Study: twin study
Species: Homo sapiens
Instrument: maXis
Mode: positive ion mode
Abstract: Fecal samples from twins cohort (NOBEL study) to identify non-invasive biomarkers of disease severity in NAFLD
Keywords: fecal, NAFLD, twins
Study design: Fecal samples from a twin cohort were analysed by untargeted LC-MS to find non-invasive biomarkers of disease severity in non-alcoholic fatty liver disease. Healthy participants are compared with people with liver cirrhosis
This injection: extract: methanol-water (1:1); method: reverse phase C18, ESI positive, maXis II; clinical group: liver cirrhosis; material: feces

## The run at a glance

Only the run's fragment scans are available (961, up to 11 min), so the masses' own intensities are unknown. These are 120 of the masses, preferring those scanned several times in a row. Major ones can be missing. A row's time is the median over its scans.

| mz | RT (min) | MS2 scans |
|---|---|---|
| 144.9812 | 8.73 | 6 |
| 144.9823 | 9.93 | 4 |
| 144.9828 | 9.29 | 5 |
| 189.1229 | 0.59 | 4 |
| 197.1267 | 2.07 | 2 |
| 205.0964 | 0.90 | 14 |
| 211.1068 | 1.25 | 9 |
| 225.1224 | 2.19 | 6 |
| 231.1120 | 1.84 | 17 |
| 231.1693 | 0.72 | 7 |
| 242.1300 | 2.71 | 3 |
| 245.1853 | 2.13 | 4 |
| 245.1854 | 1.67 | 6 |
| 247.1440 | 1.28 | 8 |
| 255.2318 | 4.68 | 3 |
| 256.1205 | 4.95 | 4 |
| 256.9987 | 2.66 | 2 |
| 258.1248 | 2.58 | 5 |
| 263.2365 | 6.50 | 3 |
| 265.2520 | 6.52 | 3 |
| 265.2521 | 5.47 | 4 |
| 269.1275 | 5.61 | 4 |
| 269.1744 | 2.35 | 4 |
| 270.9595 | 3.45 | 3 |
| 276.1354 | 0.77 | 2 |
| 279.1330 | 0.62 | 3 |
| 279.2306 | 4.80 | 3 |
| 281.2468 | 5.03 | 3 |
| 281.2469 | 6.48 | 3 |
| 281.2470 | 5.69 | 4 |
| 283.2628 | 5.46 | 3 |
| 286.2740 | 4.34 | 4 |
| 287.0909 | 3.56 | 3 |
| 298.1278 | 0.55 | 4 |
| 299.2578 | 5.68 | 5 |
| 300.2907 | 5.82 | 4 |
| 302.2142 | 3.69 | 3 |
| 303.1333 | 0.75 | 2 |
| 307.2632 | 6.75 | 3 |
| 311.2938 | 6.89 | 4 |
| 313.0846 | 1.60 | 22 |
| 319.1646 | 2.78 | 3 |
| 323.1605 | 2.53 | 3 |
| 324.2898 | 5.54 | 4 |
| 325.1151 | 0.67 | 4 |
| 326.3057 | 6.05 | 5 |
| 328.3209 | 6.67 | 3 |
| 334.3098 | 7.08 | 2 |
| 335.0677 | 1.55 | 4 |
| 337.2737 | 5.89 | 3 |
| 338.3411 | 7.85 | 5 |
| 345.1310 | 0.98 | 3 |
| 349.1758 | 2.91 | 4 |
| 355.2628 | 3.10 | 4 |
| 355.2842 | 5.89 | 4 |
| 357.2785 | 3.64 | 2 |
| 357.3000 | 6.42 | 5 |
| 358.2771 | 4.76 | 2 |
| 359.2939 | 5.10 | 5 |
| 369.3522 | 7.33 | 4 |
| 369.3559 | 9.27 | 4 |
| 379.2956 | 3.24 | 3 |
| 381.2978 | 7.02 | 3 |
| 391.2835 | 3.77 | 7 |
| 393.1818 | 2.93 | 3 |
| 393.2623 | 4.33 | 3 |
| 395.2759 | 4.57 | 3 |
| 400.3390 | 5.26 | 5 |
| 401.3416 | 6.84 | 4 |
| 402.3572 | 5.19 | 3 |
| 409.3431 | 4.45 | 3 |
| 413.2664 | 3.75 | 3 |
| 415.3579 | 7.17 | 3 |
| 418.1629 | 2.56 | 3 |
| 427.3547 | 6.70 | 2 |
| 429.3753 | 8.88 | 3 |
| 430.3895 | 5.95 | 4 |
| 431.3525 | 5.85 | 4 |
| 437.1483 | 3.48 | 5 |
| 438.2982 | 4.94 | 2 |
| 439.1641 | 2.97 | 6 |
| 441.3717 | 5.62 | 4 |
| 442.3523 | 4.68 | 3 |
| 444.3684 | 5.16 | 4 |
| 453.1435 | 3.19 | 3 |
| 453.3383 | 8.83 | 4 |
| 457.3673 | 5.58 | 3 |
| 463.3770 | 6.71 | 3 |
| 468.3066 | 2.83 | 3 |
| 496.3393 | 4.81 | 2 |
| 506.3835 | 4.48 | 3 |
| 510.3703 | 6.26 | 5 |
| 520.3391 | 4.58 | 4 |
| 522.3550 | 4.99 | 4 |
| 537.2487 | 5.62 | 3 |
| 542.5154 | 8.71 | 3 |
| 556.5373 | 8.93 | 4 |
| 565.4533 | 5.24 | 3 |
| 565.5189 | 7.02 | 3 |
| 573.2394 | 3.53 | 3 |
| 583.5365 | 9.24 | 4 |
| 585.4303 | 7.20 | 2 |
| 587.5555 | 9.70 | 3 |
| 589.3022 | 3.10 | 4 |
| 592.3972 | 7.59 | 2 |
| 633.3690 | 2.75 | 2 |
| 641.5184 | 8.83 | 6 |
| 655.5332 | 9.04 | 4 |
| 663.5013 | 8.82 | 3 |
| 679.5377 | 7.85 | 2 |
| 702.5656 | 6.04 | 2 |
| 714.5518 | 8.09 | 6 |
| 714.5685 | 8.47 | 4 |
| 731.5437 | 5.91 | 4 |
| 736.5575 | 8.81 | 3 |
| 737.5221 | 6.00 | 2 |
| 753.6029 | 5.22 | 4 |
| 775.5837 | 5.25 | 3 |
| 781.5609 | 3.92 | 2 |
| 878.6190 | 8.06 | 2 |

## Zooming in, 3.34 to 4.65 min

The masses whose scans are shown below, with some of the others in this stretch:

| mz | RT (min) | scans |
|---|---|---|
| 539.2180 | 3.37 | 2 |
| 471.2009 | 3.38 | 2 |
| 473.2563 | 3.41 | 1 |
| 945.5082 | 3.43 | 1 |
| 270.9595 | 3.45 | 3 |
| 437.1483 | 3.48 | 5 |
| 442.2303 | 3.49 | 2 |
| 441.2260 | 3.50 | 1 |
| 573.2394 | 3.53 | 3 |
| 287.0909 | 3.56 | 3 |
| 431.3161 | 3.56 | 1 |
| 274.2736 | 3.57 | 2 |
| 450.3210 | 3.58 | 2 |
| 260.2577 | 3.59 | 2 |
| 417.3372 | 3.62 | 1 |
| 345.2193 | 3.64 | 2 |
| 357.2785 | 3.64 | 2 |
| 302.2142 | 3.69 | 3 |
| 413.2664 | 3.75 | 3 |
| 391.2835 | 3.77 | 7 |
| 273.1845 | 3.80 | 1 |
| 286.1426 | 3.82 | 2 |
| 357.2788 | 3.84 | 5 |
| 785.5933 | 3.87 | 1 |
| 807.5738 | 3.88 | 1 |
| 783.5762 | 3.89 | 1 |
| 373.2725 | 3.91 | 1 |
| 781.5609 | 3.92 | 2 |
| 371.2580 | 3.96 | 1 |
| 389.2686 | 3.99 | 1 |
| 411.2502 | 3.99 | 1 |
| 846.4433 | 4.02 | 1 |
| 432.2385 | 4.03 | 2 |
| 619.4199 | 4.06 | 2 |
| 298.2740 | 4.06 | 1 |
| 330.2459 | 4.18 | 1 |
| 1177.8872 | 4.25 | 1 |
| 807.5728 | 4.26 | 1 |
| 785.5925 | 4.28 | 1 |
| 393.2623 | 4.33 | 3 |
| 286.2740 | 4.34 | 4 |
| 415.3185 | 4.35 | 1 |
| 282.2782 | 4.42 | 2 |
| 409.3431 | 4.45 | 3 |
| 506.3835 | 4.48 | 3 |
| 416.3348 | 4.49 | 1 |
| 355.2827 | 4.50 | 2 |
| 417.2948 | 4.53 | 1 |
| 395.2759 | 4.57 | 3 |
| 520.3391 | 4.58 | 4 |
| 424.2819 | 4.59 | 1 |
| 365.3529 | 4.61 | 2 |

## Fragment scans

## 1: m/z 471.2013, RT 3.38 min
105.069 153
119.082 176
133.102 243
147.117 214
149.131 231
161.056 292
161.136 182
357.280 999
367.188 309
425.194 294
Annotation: Composition C26H31O8+; not identified further. A better scan would help confirm this.

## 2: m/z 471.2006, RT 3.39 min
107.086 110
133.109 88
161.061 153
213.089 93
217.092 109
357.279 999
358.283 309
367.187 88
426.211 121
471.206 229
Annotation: Ion formula probably C26H31O8+. Some main peaks are unassigned, so the spectrum may be mixed.

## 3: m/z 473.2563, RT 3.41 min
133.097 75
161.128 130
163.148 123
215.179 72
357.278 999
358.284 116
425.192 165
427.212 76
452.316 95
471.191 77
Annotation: Likely formula C24H40O7S ([M+H]+, ion C24H41O7S+). Some main peaks are unassigned, so the spectrum may be mixed.

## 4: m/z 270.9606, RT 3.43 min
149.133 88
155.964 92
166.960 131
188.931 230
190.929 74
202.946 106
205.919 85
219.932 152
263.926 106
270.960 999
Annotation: Reads as inorganic or metal-containing ion. (p = 0.65)

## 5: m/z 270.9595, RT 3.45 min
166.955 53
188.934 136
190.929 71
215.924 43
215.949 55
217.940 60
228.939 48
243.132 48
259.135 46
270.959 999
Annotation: Reads as inorganic or metal-containing ion. (p = 0.65)

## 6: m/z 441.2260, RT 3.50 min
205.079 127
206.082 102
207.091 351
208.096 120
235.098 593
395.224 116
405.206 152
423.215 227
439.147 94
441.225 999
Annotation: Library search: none. Formula: undetermined.

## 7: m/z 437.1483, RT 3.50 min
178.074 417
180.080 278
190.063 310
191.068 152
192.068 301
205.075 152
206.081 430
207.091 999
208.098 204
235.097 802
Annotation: [M+H]+ of C22H21ClN6O2, probably Losartan carboxylic acid, CCCCc1nc(Cl)c(C(=O)O)n1Cc1ccc(-c2ccccc2-c2nn[nH]n2)cc1. (p = 0.84). Class: Benzene and substituted derivatives.
Annotated peaks: 178.074 C6H13ClN3O+ | 180.080 C13H10N+ | 190.063 C14H8N+ | 205.075 C14H9N2+ | 207.091 C13H16Cl+ | 208.098 C14H12N2+•
Candidates for C22H21ClN6O2 [M+H]+, with the chance of each: Losartan carboxylic acid, CCCCc1nc(Cl)c(C(=O)O)n1Cc1ccc(-c2ccccc2-c2nn[nH]n2)cc1 0.84 | something else 0.16

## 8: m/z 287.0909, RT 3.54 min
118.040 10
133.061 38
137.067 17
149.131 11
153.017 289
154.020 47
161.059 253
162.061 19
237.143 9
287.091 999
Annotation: [M+H]+ of C16H14O5; a weak lead is isosakuranetin, COc1ccc(C2CC(=O)c3c(O)cc(O)cc3O2)cc1 or something close to it. A better scan would help confirm this. (p = 0.64).
Annotated peaks: 153.017 C7H5O4+ loss of C9H10O | 161.059 C10H9O2+ loss of C6H6O3 | 287.091 precursor
Candidates for C16H14O5 [M+H]+, with the chance of each: isosakuranetin, COc1ccc(C2CC(=O)c3c(O)cc(O)cc3O2)cc1 0.32 | COc1cccc(C2CC(=O)c3c(O)cc(O)cc3O2)c1 0.19 | 5,7-dihydroxy-2-(2-methoxyphenyl)-2,3-dihydrochromen-4-one, COc1ccccc1C1CC(=O)c2c(O)cc(O)cc2O1 0.03 | something else 0.46

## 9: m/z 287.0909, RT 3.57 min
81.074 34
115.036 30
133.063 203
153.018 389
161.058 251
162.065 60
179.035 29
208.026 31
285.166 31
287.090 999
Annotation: [M+H]+ of C16H14O5; a weak lead is isosakuranetin, COc1ccc(C2CC(=O)c3c(O)cc(O)cc3O2)cc1 or something close to it. (p = 0.58).
Annotated peaks: 133.063 C9H9O+ loss of C7H6O4 | 153.018 C7H5O4+ loss of C9H10O | 287.090 precursor
Candidates for C16H14O5 [M+H]+, with the chance of each: isosakuranetin, COc1ccc(C2CC(=O)c3c(O)cc(O)cc3O2)cc1 0.11 | COc1cccc(C2CC(=O)c3c(O)cc(O)cc3O2)c1 0.10 | Methyl-naringenin, CC1(c2ccc(O)cc2)CC(=O)c2c(O)cc(O)cc2O1 0.04 | something else 0.75

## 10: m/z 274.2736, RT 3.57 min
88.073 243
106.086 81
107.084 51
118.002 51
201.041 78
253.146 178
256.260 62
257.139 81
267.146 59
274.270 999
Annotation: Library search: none. Formula: undetermined. By mass alone: 106.086 C4H12NO2+.

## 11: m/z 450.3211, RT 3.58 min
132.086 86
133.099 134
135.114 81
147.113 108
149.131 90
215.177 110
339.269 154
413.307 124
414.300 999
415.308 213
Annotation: Composition C26H44NO5+; not identified further.

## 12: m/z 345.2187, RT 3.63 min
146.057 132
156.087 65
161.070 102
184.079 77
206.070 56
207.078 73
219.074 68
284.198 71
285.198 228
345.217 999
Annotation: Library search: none. Formula: undetermined.

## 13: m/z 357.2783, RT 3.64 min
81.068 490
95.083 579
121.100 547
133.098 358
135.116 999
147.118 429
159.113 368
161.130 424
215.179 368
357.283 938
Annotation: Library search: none. Formula: undetermined. By mass alone: 135.116 C10H15+, 121.100 C9H13+.

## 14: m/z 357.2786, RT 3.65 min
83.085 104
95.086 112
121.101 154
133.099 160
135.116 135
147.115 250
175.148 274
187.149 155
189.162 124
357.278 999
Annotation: Composition C24H37O2+; not identified further.

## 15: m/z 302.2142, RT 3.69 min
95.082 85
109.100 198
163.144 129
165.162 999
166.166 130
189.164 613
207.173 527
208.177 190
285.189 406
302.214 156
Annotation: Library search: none. Formula: undetermined.

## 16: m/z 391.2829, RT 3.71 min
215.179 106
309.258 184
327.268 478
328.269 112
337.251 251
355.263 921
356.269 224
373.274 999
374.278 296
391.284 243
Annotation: Composition C24H39O4+; not identified further. A better scan would help confirm this.

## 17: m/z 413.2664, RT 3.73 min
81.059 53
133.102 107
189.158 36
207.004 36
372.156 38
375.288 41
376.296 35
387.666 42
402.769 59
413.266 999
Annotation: Ion formula probably C24H38NaO4+. A better scan would help confirm this.

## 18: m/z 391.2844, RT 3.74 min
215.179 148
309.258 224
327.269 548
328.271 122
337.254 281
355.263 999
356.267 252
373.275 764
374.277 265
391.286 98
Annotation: Ion formula probably C24H39O4+. A better scan would help confirm this.

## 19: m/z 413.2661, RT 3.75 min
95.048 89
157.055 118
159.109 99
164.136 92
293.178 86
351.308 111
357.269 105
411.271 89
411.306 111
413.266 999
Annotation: Ion formula probably C24H38NaO4+. A better scan would help confirm this.

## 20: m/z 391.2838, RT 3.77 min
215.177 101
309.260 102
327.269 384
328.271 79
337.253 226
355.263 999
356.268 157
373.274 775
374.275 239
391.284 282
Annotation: Composition C24H39O4+; not identified further. A better scan would help confirm this.

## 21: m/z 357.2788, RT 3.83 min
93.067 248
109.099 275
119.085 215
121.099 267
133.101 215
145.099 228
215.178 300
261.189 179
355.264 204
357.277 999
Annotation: Ion formula probably C24H37O2+.

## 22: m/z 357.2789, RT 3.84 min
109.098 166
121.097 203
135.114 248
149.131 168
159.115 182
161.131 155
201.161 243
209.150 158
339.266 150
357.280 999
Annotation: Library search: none. Formula: undetermined. By mass alone: 149.131 C11H17+, 121.097 C4H13N2O2+.

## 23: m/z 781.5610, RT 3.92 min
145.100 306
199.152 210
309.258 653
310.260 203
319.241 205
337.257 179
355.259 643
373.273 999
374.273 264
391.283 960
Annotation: Composition C48H77O8+; not identified further. A better scan would help confirm this.

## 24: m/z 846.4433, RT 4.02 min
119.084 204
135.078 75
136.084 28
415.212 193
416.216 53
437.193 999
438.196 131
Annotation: [2M+NH4]+ of C24H30O6; a weak lead is Dimethyldibenzylidene sorbitol, Cc1ccc(C2OC3COC(c4ccc(C)c(C)c4)OC3C(C(O)CO)O2)cc1C or something close to it. This ion alone may not settle the call. (p = 0.56).
Annotated peaks: 119.084 C9H11+ | 415.212 C27H29NO3+• | 437.193 C26H29O6+

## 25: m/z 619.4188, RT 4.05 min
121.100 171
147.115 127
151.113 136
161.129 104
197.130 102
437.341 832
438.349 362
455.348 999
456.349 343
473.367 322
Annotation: [M+H]+ of C36H58O8; a weak lead is Prosapogenin D, CC1OC(OC2CCC3(C)C(CCC4(C)C3C=CC3=C5CC(C)(C)CCC5(CO)C(O)CC34C)C2(C)CO)C(O)C(O)C1O or something close to it.

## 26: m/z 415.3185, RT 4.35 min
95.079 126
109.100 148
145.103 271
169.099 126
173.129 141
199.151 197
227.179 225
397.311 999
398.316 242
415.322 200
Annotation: Composition C27H43O3+; not identified further. A better scan would help confirm this.

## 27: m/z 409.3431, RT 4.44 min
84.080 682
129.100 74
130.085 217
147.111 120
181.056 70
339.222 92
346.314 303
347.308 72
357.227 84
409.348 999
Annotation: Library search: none. Formula: undetermined. By mass alone: 130.085 C6H12NO2+, 84.080 C5H10N+. Often a marker: 84.080 (lysine or pipecolate immonium); isomers are possible.

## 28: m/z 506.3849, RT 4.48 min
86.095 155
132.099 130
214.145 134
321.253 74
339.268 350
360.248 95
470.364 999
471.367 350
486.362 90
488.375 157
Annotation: Likely formula C30H51NO5 ([M+H]+, ion C30H52NO5+).

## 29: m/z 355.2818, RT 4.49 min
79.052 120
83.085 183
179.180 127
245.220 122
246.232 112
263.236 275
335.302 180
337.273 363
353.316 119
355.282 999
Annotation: Composition C21H39O4+; not identified further. A better scan would help confirm this.

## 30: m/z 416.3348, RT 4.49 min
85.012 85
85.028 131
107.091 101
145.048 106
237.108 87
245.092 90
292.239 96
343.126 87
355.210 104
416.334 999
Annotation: Ion formula probably C23H46NO5+. A better scan would help confirm this.

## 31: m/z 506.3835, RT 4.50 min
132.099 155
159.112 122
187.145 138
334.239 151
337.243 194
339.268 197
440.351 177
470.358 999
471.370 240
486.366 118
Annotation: Ion formula probably C30H52NO5+.

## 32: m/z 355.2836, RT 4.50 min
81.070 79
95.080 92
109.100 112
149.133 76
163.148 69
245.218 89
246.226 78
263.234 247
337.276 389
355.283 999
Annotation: Composition C21H39O4+; not identified further.

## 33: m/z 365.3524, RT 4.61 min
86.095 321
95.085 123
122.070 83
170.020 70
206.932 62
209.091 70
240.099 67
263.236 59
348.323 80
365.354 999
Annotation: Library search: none. Formula: undetermined. Precursor loses NH3 to 348.323. By mass alone: 95.085 C7H11+.

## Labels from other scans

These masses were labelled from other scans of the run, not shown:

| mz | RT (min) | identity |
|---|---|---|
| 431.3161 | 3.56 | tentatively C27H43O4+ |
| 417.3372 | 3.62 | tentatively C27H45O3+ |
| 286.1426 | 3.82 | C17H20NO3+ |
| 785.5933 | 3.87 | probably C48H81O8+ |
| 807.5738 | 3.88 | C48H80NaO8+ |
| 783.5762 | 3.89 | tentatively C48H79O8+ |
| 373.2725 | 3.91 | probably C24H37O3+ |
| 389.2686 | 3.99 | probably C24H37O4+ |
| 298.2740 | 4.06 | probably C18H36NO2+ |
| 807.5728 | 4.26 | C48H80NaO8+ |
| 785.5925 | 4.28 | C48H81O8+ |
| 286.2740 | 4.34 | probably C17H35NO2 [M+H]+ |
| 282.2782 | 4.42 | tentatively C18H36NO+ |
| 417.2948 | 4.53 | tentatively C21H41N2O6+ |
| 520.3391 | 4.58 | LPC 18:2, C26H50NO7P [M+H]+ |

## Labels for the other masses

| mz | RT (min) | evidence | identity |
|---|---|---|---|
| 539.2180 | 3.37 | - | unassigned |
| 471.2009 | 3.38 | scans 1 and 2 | probably C26H31O8+ |
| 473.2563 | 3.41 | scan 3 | probably C24H40O7S [M+H]+ (the spectrum may be mixed) |
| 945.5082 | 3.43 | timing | probably [2M+H]+ of the molecule that gives 473.2563 (C24H40O7S) |
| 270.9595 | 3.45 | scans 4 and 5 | probably an inorganic or metal-containing ion |
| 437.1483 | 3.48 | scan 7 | likely Losartan carboxylic acid, C22H21ClN6O2 [M+H]+ |
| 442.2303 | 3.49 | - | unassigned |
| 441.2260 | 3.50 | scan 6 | unassigned |
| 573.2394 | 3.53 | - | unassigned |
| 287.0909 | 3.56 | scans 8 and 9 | tentatively isosakuranetin or an isomer, C16H14O5 [M+H]+ |
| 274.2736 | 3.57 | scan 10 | unassigned |
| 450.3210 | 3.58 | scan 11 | probably C26H44NO5+ |
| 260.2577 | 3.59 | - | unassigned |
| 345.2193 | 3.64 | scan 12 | unassigned |
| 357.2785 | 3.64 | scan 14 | probably C24H37O2+ |
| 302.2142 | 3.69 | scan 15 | unassigned |
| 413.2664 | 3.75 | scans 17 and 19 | tentatively C24H38NaO4+ |
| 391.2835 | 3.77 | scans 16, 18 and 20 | probably C24H39O4+ |
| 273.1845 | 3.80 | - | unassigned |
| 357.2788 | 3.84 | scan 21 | tentatively C24H37O2+ |
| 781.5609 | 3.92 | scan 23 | probably C48H77O8+ |
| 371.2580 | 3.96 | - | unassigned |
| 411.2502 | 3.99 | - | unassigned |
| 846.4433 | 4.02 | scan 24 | tentatively Dimethyldibenzylidene sorbitol or an isomer, C24H30O6 [2M+NH4]+ |
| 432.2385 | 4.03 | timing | probably [M+NH4]+ of the molecule that gives 846.4433 (tentatively Dimethyldibenzylidene sorbitol or an isomer) |
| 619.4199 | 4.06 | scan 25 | tentatively Prosapogenin D or an isomer, C36H58O8 [M+H]+ |
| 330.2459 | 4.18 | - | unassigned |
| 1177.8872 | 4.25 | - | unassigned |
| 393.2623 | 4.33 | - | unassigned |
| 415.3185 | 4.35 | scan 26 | probably C27H43O3+ |
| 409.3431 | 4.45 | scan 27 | unassigned |
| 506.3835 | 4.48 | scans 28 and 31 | probably C30H51NO5 [M+H]+ |
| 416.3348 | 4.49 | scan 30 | tentatively C23H46NO5+ |
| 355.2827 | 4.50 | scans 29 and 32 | probably C21H39O4+ |
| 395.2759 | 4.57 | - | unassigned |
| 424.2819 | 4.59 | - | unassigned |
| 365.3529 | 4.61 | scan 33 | unassigned |

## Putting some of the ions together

- At 3.41 min, 2 masses probably come from one molecule, C24H40O7S: 473.2563 [M+H]+ and 945.5082 [2M+H]+.
- At 4.02 min, 2 masses probably come from one molecule, tentatively Dimethyldibenzylidene sorbitol or an isomer (C24H30O6): 846.4433 [2M+NH4]+ and 432.2385 [M+NH4]+.